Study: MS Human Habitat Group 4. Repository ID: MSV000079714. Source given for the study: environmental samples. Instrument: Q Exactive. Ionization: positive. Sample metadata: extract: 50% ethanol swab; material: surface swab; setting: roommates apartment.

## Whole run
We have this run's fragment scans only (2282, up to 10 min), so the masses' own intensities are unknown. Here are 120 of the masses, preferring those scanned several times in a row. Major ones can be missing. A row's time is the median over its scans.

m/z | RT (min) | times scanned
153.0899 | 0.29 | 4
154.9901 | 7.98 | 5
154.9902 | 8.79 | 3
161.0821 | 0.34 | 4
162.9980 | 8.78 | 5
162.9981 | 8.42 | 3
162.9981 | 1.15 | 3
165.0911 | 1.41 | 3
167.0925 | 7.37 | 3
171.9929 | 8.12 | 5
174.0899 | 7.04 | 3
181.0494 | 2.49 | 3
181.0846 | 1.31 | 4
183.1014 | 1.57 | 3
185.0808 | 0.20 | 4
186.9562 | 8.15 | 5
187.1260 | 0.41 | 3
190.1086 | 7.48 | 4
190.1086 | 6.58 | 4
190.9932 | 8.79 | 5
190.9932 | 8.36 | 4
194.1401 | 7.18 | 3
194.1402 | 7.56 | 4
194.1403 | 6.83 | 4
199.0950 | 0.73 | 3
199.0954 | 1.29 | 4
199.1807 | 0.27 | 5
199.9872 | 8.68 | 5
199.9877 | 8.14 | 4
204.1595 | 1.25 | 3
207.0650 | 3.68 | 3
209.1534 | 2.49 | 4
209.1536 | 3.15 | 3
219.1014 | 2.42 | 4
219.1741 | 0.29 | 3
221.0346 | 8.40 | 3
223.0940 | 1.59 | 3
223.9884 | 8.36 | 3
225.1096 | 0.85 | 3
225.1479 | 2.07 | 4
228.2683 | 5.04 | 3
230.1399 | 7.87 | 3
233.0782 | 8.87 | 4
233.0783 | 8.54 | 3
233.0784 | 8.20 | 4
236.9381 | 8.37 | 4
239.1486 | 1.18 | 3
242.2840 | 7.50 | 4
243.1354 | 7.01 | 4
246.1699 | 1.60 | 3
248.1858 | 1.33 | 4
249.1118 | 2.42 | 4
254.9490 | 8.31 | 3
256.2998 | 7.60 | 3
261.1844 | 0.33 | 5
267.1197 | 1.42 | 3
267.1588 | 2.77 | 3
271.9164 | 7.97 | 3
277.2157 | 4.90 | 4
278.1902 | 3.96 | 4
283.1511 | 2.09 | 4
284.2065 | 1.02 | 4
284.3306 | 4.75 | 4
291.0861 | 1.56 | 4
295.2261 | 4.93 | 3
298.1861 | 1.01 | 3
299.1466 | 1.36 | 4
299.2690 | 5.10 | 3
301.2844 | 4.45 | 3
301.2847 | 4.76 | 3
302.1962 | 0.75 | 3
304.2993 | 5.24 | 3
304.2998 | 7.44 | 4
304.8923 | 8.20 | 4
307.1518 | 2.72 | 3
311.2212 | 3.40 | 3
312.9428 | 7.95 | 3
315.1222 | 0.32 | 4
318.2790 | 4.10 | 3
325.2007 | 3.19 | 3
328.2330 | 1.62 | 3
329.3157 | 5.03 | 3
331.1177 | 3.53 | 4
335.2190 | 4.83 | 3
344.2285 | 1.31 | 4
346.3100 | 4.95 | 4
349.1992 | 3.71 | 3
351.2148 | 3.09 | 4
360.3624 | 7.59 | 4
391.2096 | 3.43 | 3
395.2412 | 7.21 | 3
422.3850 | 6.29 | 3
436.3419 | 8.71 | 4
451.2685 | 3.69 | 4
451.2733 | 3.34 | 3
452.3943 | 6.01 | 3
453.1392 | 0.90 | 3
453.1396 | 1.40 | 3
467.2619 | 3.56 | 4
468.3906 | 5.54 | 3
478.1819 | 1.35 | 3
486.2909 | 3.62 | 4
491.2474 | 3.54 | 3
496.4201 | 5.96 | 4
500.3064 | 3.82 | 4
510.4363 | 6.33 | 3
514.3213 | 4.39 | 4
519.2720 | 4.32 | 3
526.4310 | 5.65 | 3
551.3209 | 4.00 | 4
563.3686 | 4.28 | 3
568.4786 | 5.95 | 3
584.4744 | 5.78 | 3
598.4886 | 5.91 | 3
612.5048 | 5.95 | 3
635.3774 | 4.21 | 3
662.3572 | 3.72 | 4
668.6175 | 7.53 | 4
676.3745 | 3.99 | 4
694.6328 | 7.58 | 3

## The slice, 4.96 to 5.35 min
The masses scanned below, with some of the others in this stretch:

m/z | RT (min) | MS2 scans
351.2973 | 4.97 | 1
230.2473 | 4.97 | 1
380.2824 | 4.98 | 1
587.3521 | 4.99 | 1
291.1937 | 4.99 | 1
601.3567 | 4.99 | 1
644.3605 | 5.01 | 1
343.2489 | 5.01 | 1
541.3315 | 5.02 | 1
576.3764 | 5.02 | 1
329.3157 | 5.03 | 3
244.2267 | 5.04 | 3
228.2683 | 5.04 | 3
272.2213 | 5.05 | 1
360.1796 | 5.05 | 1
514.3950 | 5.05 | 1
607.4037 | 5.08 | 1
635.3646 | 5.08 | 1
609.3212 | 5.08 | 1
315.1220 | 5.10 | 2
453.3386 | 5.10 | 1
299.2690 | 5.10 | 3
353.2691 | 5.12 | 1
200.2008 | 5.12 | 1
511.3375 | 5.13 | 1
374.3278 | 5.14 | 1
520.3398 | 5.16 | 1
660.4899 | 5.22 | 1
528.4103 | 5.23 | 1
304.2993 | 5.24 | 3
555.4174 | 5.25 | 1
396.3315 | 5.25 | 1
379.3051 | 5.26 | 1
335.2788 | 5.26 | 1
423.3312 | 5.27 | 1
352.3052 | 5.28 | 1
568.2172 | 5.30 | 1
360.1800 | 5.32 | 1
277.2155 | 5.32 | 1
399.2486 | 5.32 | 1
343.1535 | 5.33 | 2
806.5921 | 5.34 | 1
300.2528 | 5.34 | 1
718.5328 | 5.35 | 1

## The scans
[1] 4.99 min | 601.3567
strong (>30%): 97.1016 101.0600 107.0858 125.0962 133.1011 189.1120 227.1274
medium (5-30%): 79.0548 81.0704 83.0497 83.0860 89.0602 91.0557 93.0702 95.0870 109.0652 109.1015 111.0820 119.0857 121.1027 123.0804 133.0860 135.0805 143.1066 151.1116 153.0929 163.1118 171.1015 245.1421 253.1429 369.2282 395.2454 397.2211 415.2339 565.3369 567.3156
Tentative formulas, best first: C31H53O11+, score 0.69. If right, neutral C31H52O11, [M+H]+. Assuming C31H53O11+: assigned ions: 567.3156 C30H47O10+, 565.3369 C31H49O9+, 415.2339 C21H35O8+, 397.2211 C21H33O7+, 369.2282 C20H33O6+, 253.1429 C14H21O4+, 227.1274 C12H19O4+, 189.1120 C9H17O4+, 171.1015 C9H15O3+, 163.1118 C11H15O+, 151.1116 C10H15O+, 143.1066 C8H15O2+, 135.0805 C9H11O+, 133.1011 C10H13+, 133.0860 C6H13O3+, 125.0962 C8H13O+, 123.0804 C8H11O+, 119.0857 C9H11+, 109.1015 C8H13+, 109.0652 C7H9O+, 107.0858 C8H11+, 101.0600 C5H9O2+, 97.1016 C7H13+, 93.0702 C7H9+, 89.0602 C4H9O2+, 83.0860 C6H11+, 83.0497 C5H7O+, 81.0704 C6H9+, 79.0548 C6H7+. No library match.

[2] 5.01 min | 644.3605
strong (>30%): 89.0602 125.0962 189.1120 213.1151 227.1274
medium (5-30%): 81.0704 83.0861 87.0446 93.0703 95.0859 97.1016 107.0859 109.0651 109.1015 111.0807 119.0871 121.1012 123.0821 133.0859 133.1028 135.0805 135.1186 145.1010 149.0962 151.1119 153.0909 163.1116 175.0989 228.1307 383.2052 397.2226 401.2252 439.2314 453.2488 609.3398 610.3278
Best ion formula, uncertain: C30H55NNaO12+. This ion alone may not settle the call.
Peak formulas, by exact mass: 439.2314 C21H36NaO8+; 397.2226 C21H33O7+; 227.1274 C12H19O4+; 213.1151 C14H15NO+•; 189.1120 C9H17O4+; 175.0989 C11H13NO+•; 163.1116 C11H15O+; 153.0909 C9H13O2+; 151.1119 C10H15O+; 149.0962 C10H13O+; 145.1010 C11H13+; 135.0805 C9H11O+; 133.0859 C6H13O3+; 125.0962 C8H13O+; 121.1012 C9H13+; 111.0807 C7H11O+; 109.1015 C8H13+; 109.0651 C7H9O+; 107.0859 C8H11+; 97.1016 C7H13+; 95.0859 C7H11+; 93.0703 C7H9+; 89.0602 C4H9O2+; 87.0446 C4H7O2+; 83.0861 C6H11+; 81.0704 C6H9+

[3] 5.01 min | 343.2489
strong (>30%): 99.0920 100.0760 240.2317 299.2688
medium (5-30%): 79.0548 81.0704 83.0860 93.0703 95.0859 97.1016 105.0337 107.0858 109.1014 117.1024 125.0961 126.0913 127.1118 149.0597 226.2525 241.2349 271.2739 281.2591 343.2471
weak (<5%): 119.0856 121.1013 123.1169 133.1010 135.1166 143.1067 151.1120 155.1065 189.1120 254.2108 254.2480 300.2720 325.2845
Best ion formula, uncertain: C19H35O5+. A better scan would help confirm this. Much of the strong signal is not assigned to this ion.

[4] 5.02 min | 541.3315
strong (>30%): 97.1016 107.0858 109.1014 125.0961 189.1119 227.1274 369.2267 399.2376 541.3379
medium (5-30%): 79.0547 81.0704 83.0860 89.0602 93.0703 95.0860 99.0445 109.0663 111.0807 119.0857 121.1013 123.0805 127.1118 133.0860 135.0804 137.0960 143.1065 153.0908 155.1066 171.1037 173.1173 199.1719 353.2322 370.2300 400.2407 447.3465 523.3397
Best ion formula, uncertain: C27H50NaO9+. This spectrum alone may not be enough to confirm it.
Ranked candidates for C27H50O9 [M+Na]+: CCCCCCCCC(CC(=O)O)OC(=O)CC(CCCCCCC)OC1OC(C)C(O)C(O)C1O (in silico) 0.08; CCCCCCCC(CC(=O)OC)OC(=O)CC(CCCCCCC)OC1OC(C)C(O)C(O)C1O (in silico) 0.03; other 0.89
Peak formulas, by exact mass: 541.3379 C27H50NaO9+ precursor; 399.2376 C21H35O7+; 369.2267 C20H33O6+; 353.2322 C20H33O5+; 227.1274 C12H19O4+; 189.1119 C9H17O4+; 173.1173 C9H17O3+; 155.1066 C9H15O2+; 153.0908 C9H13O2+; 143.1065 C8H15O2+; 137.0960 C9H13O+; 135.0804 C9H11O+; 133.0860 C6H13O3+; 127.1118 C8H15O+; 125.0961 C8H13O+; 123.0805 C8H11O+; 121.1013 C9H13+; 119.0857 C9H11+; 111.0807 C7H11O+; 109.1014 C8H13+; 107.0858 C8H11+; 99.0445 C5H7O2+; 97.1016 C7H13+; 95.0860 C7H11+; 93.0703 C7H9+; 89.0602 C4H9O2+; 83.0860 C6H11+; 81.0704 C6H9+; 79.0547 C6H7+

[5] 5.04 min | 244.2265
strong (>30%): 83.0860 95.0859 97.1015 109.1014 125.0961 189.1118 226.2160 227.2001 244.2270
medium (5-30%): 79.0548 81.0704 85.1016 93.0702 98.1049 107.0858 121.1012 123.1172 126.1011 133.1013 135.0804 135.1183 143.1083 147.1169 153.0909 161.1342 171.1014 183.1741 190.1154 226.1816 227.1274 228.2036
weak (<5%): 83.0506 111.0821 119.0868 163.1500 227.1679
Tentatively N-lauroylethanolamine, CCCCCCCCCCCC(=O)NCCO or a related isomer (C14H29NO2, [M+H]+).
Peak formulas, by exact mass: 244.2270 C14H30NO2+ precursor; 227.2001 C14H27O2+; 226.2160 C14H28NO+; 183.1741 C12H23O+; 133.1013 C10H13+; 125.0961 C8H13O+; 123.1172 C9H15+; 121.1012 C9H13+; 109.1014 C8H13+; 107.0858 C8H11+; 97.1015 C7H13+; 95.0859 C7H11+; 93.0702 C7H9+; 85.1016 C6H13+; 83.0860 C6H11+; 81.0704 C6H9+; 79.0548 C6H7+

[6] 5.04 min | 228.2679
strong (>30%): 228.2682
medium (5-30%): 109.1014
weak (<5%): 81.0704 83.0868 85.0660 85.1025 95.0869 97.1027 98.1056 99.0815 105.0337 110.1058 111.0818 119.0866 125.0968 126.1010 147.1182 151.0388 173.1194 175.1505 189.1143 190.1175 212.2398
Composition C15H34N+; not identified further. A better scan would help confirm this.

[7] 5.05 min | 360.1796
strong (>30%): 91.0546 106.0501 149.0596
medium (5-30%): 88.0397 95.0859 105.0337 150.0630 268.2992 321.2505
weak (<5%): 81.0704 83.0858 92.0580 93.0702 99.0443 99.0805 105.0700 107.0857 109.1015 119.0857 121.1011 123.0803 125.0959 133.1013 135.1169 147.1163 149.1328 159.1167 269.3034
Best ion formula, uncertain: C20H26NO5+. A better scan would help confirm this.
Peak formulas, by exact mass: 149.0596 C9H9O2+; 125.0959 C8H13O+; 121.1011 C9H13+; 119.0857 C9H11+; 109.1015 C8H13+; 107.0857 C8H11+; 105.0337 C7H5O+; 95.0859 C7H11+; 91.0546 C7H7+

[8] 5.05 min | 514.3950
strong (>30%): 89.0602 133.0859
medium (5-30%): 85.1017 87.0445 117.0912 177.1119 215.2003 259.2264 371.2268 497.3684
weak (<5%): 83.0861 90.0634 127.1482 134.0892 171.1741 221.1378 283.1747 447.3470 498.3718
Tentatively CCCCCCCCCOCCOCCOCCOCCOCCOCCOCCOCCO (C25H52O9, [M+NH4]+).
Ranked candidates for C25H52O9 [M+NH4]+: CCCCCCCCCOCCOCCOCCOCCOCCOCCOCCOCCO 0.64; other 0.36
Peak formulas, by exact mass: 497.3684 C25H53O9+; 371.2268 C16H35O9+; 259.2264 C15H31O3+; 215.2003 C13H27O2+; 177.1119 C8H17O4+; 171.1741 C11H23O+; 133.0859 C6H13O3+; 117.0912 C6H13O2+; 89.0602 C4H9O2+; 87.0445 C4H7O2+; 85.1017 C6H13+

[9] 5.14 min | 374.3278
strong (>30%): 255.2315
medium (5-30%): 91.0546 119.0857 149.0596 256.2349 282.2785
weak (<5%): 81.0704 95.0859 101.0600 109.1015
[M]+ of C21H44NO4; probably bis(2-hydroxyethyl)-methyl-(2-tetradecanoyloxyethyl)azanium, CCCCCCCCCCCCCC(=O)OCC[N+](C)(CCO)CCO or a near isomer.
Peak formulas, by exact mass: 282.2785 C18H36NO+; 255.2315 C16H31O2+; 119.0857 C9H11+; 91.0546 C7H7+

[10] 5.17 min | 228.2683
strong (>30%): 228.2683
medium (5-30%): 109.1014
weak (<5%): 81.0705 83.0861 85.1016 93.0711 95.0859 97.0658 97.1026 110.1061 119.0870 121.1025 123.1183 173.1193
Composition C15H34N+; not identified further.

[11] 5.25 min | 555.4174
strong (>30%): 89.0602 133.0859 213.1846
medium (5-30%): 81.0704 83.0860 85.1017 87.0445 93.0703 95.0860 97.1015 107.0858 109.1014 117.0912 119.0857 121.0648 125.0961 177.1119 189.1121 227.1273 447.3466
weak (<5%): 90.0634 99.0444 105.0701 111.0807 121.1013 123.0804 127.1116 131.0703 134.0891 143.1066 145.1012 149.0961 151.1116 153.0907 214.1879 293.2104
Low-mass fragments fit 133.0859 C6H13O3+, 125.0961 C8H13O+, 121.0648 C8H9O+, 119.0857 C9H11+, 117.0912 C6H13O2+, 109.1014 C8H13+, 107.0858 C8H11+, 97.1015 C7H13+, 95.0860 C7H11+, 93.0703 C7H9+, 89.0602 C4H9O2+, 87.0445 C4H7O2+, 85.1017 C6H13+, 83.0860 C6H11+, 81.0704 C6H9+. Formula: undetermined. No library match.

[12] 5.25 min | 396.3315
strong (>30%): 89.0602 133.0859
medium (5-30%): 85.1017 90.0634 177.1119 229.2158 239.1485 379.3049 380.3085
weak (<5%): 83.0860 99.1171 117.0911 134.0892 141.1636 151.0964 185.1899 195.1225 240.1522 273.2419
Tentatively 2-[2-[2-[2-(2-decoxyethoxy)ethoxy]ethoxy]ethoxy]ethanol, CCCCCCCCCCOCCOCCOCCOCCOCCO or a related isomer (C20H42O6, [M+NH4]+).
Peak formulas, by exact mass: 379.3049 C20H43O6+; 239.1485 C10H23O6+; 177.1119 C8H17O4+; 151.0964 C6H15O4+; 133.0859 C6H13O3+; 89.0602 C4H9O2+; 85.1017 C6H13+

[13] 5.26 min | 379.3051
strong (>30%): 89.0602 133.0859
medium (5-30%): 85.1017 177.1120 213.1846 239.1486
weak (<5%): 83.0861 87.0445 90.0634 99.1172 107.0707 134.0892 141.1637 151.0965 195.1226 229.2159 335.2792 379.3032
Elutes with scan 12, and the two masses fit one molecule, C20H42O6, as [M+NH4]+ there and [M+H]+ here. That would make the ion C20H43O6+.
Peak formulas, by exact mass: 379.3032 C20H43O6+ precursor; 239.1486 C10H23O6+; 177.1120 C8H17O4+; 133.0859 C6H13O3+; 89.0602 C4H9O2+; 85.1017 C6H13+

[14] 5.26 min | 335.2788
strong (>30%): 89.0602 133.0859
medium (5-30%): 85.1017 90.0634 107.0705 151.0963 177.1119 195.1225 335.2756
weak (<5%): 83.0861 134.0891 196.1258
Composition C18H39O5+; not identified further.
Peak formulas, by exact mass: 335.2756 C18H39O5+ precursor; 195.1225 C8H19O5+; 151.0963 C6H15O4+; 107.0705 C4H11O3+; 85.1017 C6H13+

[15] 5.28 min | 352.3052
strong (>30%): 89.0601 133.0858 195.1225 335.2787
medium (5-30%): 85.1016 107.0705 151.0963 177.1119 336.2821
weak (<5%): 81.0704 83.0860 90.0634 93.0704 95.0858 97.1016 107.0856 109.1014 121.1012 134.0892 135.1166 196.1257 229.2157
Ion C18H42NO5+, likely [M+NH4]+ of C18H38O5; structure open.
Ranked candidates for C18H38O5 [M+NH4]+: 2-[2-[2-(2-decoxyethoxy)ethoxy]ethoxy]ethanol, CCCCCCCCCCOCCOCCOCCOCCO 0.37; 2-[2-[2-[2-(8-methylnonoxy)ethoxy]ethoxy]ethoxy]ethanol, CC(C)CCCCCCCOCCOCCOCCOCCO 0.05; other 0.58
Peak formulas, by exact mass: 335.2787 C18H39O5+; 195.1225 C8H19O5+; 151.0963 C6H15O4+; 107.0705 C4H11O3+; 95.0858 C7H11+; 85.1016 C6H13+; 83.0860 C6H11+; 81.0704 C6H9+

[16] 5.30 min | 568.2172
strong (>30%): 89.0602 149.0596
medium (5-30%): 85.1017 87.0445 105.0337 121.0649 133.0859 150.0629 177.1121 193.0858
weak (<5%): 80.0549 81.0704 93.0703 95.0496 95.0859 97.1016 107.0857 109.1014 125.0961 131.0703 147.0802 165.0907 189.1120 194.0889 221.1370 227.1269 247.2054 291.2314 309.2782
Ion C30H34NO10+, likely [M+NH4]+ of C30H30O10; structure open.
Ranked candidates for C30H30O10 [M+NH4]+: O=C(OCCOCCOC(=O)c1ccccc1C(=O)OCCOCCOC(=O)c1ccccc1)c1ccccc1 (in silico) 0.18; other 0.82
Peak formulas, by exact mass: 193.0858 C11H13O3+; 177.1121 C8H17O4+; 149.0596 C9H9O2+; 133.0859 C6H13O3+; 121.0649 C8H9O+; 105.0337 C7H5O+; 89.0602 C4H9O2+; 87.0445 C4H7O2+; 85.1017 C6H13+

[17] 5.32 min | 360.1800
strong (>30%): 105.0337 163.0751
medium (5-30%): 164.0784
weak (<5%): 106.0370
Tentatively Di(propylene glycol) dibenzoate, CC(COCC(C)OC(=O)c1ccccc1)OC(=O)c1ccccc1 (C20H22O5, [M+NH4]+).
Ranked candidates for C20H22O5 [M+NH4]+: Di(propylene glycol) dibenzoate, CC(COCC(C)OC(=O)c1ccccc1)OC(=O)c1ccccc1 0.63; 2-(2-benzoyloxypropoxy)propyl benzoate, CC(COC(=O)c1ccccc1)OCC(C)OC(=O)c1ccccc1 0.14; 2-(1-benzoyloxypropan-2-yloxy)propyl benzoate, CC(COC(=O)c1ccccc1)OC(C)COC(=O)c1ccccc1 0.06; 3-(3-benzoyloxypropoxy)propyl benzoate, O=C(OCCCOCCCOC(=O)c1ccccc1)c1ccccc1 0.04; other 0.13
Peak formulas, by exact mass: 163.0751 C10H11O2+; 105.0337 C7H5O+

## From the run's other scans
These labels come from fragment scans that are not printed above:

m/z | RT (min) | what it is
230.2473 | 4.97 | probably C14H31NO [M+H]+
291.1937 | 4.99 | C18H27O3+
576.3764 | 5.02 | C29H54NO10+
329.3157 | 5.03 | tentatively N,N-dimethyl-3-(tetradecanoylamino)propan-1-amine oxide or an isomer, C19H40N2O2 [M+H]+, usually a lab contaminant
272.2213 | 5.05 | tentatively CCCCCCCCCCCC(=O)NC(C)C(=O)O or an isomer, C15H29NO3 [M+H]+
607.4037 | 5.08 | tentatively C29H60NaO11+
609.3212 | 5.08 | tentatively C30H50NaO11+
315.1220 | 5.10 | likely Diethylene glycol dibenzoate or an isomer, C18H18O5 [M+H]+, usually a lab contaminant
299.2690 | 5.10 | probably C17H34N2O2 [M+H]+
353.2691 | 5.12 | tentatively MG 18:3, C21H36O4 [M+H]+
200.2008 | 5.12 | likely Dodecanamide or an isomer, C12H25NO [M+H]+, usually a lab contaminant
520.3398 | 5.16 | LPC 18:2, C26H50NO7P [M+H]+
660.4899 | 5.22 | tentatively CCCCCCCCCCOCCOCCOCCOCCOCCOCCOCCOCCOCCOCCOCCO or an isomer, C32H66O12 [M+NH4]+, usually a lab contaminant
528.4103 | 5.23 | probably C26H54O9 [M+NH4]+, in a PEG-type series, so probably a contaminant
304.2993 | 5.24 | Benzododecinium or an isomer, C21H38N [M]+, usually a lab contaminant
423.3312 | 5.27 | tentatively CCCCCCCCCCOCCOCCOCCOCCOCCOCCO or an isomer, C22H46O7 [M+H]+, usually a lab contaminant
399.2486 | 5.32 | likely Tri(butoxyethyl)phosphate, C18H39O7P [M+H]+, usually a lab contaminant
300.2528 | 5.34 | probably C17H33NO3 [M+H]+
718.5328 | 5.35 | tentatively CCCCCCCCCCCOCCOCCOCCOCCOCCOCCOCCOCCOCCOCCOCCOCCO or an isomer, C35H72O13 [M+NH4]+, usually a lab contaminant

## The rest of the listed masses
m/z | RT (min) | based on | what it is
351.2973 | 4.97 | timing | probably [M+Na]+ of the molecule that gives 329.3157 (C19H40N2O2), usually a lab contaminant
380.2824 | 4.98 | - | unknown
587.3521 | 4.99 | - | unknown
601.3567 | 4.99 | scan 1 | unknown
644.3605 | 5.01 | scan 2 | tentatively C30H55NNaO12+
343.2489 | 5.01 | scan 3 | tentatively C19H35O5+ (the spectrum may be mixed)
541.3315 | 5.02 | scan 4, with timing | tentatively C27H50NaO9+, though it may just be [M+2Na-H]+ of the molecule that gives 514.3950 (tentatively CCCCCCCCCOCCOCCOCCOCCOCCOCCOCCOCCO), usually a lab contaminant
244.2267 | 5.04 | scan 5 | tentatively N-lauroylethanolamine or an isomer, C14H29NO2 [M+H]+
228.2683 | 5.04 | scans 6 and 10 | probably C15H34N+
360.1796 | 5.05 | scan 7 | tentatively C20H26NO5+
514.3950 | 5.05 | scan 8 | tentatively CCCCCCCCCOCCOCCOCCOCCOCCOCCOCCOCCO, C25H52O9 [M+NH4]+, usually a lab contaminant
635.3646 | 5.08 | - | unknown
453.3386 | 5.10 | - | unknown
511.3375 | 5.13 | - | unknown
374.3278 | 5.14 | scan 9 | likely bis(2-hydroxyethyl)-methyl-(2-tetradecanoyloxyethyl)azanium or an isomer, C21H44NO4 [M]+, usually a lab contaminant
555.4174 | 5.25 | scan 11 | unknown
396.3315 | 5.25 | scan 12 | tentatively 2-[2-[2-[2-(2-decoxyethoxy)ethoxy]ethoxy]ethoxy]ethanol or an isomer, C20H42O6 [M+NH4]+, usually a lab contaminant
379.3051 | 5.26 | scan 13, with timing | probably [M+H]+ of the molecule that gives 396.3315 (C20H42O6), usually a lab contaminant
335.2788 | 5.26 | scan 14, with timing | probably [M+H]+ of the molecule that gives 352.3052 (C18H38O5), in a PEG-type series, so probably a contaminant
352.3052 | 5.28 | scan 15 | probably C18H38O5 [M+NH4]+, in a PEG-type series, so probably a contaminant
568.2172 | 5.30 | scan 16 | probably C30H30O10 [M+NH4]+
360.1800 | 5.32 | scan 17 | tentatively Di(propylene glycol) dibenzoate, C20H22O5 [M+NH4]+, usually a lab contaminant
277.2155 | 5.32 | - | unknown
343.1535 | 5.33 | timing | probably [M+H]+ of the molecule that gives 360.1800 (tentatively Di(propylene glycol) dibenzoate), usually a lab contaminant
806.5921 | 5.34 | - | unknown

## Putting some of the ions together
- At 5.03 min, 2 masses probably come from one molecule, tentatively N,N-dimethyl-3-(tetradecanoylamino)propan-1-amine oxide or an isomer (C19H40N2O2), usually a lab contaminant: 329.3157 [M+H]+ and 351.2973 [M+Na]+.
- At 5.25 min, 2 masses probably come from one molecule, tentatively 2-[2-[2-[2-(2-decoxyethoxy)ethoxy]ethoxy]ethoxy]ethanol or an isomer (C20H42O6), usually a lab contaminant: 396.3315 [M+NH4]+ and 379.3051 [M+H]+.
- At 5.28 min, 2 masses probably come from one molecule, C18H38O5, in a PEG-type series, so probably a contaminant: 352.3052 [M+NH4]+ and 335.2788 [M+H]+.
- At 5.32 min, 2 masses probably come from one molecule, tentatively Di(propylene glycol) dibenzoate (C20H22O5), usually a lab contaminant: 360.1800 [M+NH4]+ and 343.1535 [M+H]+.